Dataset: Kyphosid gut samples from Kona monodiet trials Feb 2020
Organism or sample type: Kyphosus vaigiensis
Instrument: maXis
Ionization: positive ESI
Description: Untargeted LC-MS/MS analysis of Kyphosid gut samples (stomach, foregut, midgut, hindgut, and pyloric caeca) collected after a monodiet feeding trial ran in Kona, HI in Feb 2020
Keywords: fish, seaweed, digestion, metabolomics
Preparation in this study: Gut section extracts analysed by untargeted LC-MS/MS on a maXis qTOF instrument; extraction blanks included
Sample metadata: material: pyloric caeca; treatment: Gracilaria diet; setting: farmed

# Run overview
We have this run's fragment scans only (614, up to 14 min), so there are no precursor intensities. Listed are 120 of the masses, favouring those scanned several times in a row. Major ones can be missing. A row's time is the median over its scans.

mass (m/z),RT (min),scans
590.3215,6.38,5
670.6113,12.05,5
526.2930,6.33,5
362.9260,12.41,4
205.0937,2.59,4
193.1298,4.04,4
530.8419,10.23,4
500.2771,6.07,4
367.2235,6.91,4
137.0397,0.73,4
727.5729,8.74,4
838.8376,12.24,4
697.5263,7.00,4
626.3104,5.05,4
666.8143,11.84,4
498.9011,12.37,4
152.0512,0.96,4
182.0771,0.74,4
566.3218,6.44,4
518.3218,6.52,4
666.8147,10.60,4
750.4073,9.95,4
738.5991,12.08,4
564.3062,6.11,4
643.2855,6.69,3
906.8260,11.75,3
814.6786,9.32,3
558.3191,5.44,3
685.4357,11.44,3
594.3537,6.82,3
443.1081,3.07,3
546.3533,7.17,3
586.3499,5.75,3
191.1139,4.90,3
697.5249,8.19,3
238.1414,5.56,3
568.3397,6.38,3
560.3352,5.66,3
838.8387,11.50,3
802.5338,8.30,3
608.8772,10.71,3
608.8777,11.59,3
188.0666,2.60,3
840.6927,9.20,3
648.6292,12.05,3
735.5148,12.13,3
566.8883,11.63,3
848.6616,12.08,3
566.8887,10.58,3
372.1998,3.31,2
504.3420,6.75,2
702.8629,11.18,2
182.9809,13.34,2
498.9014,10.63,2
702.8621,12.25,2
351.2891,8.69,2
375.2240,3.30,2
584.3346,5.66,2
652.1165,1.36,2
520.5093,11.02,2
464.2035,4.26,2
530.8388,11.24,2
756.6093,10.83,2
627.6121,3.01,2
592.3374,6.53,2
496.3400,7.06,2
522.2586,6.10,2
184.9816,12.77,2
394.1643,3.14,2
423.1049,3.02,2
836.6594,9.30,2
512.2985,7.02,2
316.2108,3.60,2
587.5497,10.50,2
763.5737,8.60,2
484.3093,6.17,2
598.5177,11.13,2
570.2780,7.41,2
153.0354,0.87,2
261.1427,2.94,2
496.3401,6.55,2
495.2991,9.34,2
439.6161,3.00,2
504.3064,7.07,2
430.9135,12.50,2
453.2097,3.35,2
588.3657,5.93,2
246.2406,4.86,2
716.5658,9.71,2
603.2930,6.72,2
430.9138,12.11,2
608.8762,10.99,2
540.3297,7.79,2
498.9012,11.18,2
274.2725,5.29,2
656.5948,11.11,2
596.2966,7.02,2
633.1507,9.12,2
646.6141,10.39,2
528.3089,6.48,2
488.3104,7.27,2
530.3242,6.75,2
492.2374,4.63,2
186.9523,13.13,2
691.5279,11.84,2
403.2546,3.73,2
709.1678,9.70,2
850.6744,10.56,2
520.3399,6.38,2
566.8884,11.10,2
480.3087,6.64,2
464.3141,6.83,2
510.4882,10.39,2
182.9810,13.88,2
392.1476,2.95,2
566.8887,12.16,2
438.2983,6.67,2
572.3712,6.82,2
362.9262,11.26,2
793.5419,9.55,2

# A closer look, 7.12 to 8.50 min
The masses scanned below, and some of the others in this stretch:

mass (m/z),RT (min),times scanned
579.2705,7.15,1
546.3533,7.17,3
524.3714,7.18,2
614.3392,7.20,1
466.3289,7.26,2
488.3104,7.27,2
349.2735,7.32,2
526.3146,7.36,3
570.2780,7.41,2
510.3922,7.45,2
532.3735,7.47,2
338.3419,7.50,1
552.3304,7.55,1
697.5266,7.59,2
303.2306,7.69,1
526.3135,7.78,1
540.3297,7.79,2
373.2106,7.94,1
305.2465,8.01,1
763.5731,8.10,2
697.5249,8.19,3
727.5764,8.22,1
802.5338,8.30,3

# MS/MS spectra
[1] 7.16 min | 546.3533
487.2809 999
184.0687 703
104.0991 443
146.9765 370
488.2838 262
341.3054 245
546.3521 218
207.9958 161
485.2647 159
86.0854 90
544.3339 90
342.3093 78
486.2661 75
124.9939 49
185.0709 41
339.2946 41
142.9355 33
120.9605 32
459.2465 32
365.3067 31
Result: Ion formula C26H54NNaO7P+; adduct and structure open. This scan alone may not settle the call.

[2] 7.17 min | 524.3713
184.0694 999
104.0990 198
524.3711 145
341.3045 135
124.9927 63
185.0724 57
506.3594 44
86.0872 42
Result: Ion formula C26H55NO7P+; adduct and structure open. This scan alone may not settle the call.

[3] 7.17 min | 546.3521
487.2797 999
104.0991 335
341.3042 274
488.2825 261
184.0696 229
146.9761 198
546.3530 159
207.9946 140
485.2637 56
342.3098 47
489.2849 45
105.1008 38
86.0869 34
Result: Tentatively the lipid LPC 18:0 (C26H54NO7P, [M+Na]+).
Peak assignments:
m/z 546.3530 C26H54NNaO7P+ precursor
m/z 487.2797 C23H45NaO7P+ loss of C3H9N
m/z 341.3042 C21H41O3+

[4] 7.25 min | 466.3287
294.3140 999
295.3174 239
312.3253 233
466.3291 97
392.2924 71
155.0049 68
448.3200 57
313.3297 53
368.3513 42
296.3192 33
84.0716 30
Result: Best ion formula, uncertain: C23H49NO6P+. This ion alone may not settle the call.

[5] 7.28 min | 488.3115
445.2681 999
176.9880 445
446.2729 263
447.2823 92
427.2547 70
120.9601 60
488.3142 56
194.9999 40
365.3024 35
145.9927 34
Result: Tentatively the lipid LPE O-18:1 (C23H48NO6P, [M+Na]+). This scan alone may not settle the call.
Peak assignments:
m/z 488.3142 C23H48NNaO6P+ precursor
m/z 445.2681 C21H43NaO6P+ loss of C2H5N

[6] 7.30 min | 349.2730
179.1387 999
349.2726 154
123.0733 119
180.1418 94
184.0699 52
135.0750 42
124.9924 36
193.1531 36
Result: Best ion formula, uncertain: C22H37O3+. This scan alone may not settle the call. Much of the strong signal is not assigned to this ion.

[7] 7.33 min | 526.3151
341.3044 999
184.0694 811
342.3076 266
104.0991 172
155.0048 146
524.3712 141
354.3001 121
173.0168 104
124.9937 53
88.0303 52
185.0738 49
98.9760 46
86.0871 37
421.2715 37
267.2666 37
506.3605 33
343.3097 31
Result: Ion formula C24H49NO9P+; adduct and structure open. This scan alone may not settle the call.

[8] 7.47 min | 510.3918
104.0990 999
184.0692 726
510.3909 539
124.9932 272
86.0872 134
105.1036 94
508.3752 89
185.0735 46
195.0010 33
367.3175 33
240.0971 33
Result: Ion formula C26H57NO6P+; adduct and structure open. Much of the strong signal is not assigned to this ion.

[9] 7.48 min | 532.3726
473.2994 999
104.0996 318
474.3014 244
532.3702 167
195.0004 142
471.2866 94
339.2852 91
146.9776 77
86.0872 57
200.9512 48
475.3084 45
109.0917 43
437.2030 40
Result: Tentatively the lipid PC O-18:0 (C26H56NO6P, [M+Na]+).
Peak assignments:
m/z 532.3702 C26H56NNaO6P+ precursor
m/z 473.2994 C23H47NaO6P+ loss of C3H9N

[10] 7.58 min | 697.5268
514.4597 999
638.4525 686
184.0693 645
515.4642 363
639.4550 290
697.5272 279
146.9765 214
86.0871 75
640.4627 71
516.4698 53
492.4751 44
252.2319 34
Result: C37H75N2NaO6P+; most likely C37H75N2O6P as [M+Na]+. No structure assigned.
Peak assignments:
m/z 697.5272 C37H75N2NaO6P+ precursor
m/z 638.4525 C34H66NNaO6P+ loss of C3H9N
m/z 514.4597 C32H61NNaO2+ loss of C5H14NO4P
m/z 492.4751 C30H63NNaO2+

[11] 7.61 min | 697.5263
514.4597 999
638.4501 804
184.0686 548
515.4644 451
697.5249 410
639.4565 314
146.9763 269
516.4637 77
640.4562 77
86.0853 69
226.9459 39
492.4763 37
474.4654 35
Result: C37H75N2NaO6P+; most likely C37H75N2O6P as [M+Na]+. No structure assigned.
Peak assignments:
m/z 697.5249 C37H75N2NaO6P+ precursor
m/z 638.4501 C34H66NNaO6P+ loss of C3H9N
m/z 514.4597 C32H61NNaO2+ loss of C5H14NO4P

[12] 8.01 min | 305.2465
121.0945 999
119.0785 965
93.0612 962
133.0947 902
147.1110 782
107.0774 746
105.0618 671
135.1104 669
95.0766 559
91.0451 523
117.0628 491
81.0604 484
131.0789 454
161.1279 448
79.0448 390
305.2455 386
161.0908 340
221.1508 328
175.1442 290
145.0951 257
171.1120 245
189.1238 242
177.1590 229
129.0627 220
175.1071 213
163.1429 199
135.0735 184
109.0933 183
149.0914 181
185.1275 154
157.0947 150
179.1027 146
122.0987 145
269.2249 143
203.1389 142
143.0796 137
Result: Mass differences fit 2 H2O to 269.2249.

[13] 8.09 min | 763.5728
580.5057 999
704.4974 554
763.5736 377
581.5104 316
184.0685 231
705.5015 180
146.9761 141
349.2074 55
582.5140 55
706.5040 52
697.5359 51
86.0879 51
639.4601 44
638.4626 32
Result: C42H81N2NaO6P+; most likely C42H81N2O6P as [M+Na]+. No structure assigned.
Peak assignments:
m/z 763.5736 C42H81N2NaO6P+ precursor
m/z 704.4974 C39H72NNaO6P+ loss of C3H9N

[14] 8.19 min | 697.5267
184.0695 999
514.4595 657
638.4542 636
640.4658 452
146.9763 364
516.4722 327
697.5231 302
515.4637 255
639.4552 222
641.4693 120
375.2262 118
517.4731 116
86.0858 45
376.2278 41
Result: Ion formula C37H75N2NaO6P+; adduct and structure open.

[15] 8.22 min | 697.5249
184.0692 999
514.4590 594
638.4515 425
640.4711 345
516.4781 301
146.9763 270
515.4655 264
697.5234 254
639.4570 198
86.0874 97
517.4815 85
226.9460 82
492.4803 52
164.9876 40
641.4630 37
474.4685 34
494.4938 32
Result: Ion formula C37H75N2NaO6P+; adduct and structure open. This scan alone may not settle the call.

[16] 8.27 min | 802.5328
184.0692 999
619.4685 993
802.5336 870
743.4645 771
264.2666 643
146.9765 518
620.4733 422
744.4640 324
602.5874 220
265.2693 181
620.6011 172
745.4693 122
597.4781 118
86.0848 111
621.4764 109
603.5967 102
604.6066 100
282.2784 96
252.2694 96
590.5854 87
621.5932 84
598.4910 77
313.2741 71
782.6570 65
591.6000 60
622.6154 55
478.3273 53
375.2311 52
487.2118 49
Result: Ion formula C44H78NNaO8P+; adduct and structure open. Likely class: Glycerophospholipids.
Peak assignments:
m/z 802.5336 C44H78NNaO8P+ precursor
m/z 743.4645 C41H69NaO8P+ loss of C3H9N
m/z 621.5932 C42H78NaO+ loss of C2NO7P
m/z 590.5854 C39H76NO2+
m/z 313.2741 C19H37O3+
m/z 282.2784 C18H36NO+
m/z 264.2666 C16H35NNa+
m/z 252.2694 C17H34N+

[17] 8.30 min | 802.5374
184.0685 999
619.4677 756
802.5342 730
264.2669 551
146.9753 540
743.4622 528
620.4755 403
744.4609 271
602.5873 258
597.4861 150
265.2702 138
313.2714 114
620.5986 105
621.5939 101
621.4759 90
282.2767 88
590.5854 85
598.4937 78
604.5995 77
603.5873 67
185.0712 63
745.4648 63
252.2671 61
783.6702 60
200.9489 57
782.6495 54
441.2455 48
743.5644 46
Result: Ion formula C44H78NNaO8P+; adduct and structure open. Likely class: Glycerophospholipids.
Peak assignments:
m/z 802.5342 C44H78NNaO8P+ precursor
m/z 744.4609 C40H68NNaO8P+ loss of C4H10
m/z 743.4622 C41H69NaO8P+ loss of C3H9N
m/z 621.5939 C42H78NaO+ loss of C2NO7P
m/z 620.4755 C35H68NNaO4P+ loss of C9H10O4
m/z 590.5854 C39H76NO2+
m/z 264.2669 C16H35NNa+

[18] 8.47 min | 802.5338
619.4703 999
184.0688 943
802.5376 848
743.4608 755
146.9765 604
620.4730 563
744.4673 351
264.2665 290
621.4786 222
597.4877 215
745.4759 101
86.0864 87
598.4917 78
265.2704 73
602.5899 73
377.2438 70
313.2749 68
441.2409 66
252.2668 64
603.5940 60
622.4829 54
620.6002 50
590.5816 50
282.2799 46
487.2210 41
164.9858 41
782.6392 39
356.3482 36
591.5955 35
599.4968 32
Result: Ion formula C44H78NNaO8P+; adduct and structure open.
Peak assignments:
m/z 802.5376 C44H78NNaO8P+ precursor
m/z 745.4759 C41H71NaO8P+ loss of C3H7N
m/z 744.4673 C41H70NaO8P+•
m/z 743.4608 C41H69NaO8P+ loss of C3H9N
m/z 602.5899 C40H76NO2+ loss of C4H2NaO6P
m/z 487.2210 C25H37NaO6P+
m/z 313.2749 C19H37O3+
m/z 282.2799 C18H36NO+
m/z 264.2665 C16H35NNa+

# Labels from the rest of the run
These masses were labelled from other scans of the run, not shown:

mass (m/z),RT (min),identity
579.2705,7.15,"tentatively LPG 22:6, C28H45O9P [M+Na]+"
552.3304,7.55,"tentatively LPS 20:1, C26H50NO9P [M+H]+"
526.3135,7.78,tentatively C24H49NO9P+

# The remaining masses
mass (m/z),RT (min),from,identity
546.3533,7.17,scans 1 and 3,"tentatively LPC 18:0, C26H54NO7P [M+Na]+"
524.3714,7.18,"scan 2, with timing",probably [M+H]+ of the molecule that gives 546.3533 (tentatively LPC 18:0)
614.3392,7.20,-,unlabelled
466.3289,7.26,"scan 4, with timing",probably [M+H]+ of the molecule that gives 488.3104 (tentatively LPE O-18:1)
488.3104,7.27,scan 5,"tentatively LPE O-18:1, C23H48NO6P [M+Na]+"
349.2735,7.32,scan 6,tentatively C22H37O3+ (the spectrum may be mixed)
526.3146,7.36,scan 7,probably C24H49NO9P+
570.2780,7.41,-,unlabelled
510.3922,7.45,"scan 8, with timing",probably [M+H]+ of the molecule that gives 532.3735 (tentatively PC O-18:0)
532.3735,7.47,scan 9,"tentatively PC O-18:0, C26H56NO6P [M+Na]+"
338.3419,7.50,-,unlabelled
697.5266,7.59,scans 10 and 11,probably C37H75N2O6P [M+Na]+
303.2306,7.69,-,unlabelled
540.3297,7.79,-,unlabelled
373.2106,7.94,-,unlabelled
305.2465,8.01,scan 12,unlabelled
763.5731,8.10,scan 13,probably C42H81N2O6P [M+Na]+
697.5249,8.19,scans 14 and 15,probably C37H75N2NaO6P+
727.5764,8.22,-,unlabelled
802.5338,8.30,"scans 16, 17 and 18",C44H78NNaO8P+

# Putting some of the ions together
- At 7.17 min, 2 masses probably come from one molecule, tentatively LPC 18:0 (C26H54NO7P): 546.3533 [M+Na]+ and 524.3714 [M+H]+.
- At 7.27 min, 2 masses probably come from one molecule, tentatively LPE O-18:1 (C23H48NO6P): 488.3104 [M+Na]+ and 466.3289 [M+H]+.
- At 7.47 min, 2 masses probably come from one molecule, tentatively PC O-18:0 (C26H56NO6P): 532.3735 [M+Na]+ and 510.3922 [M+H]+.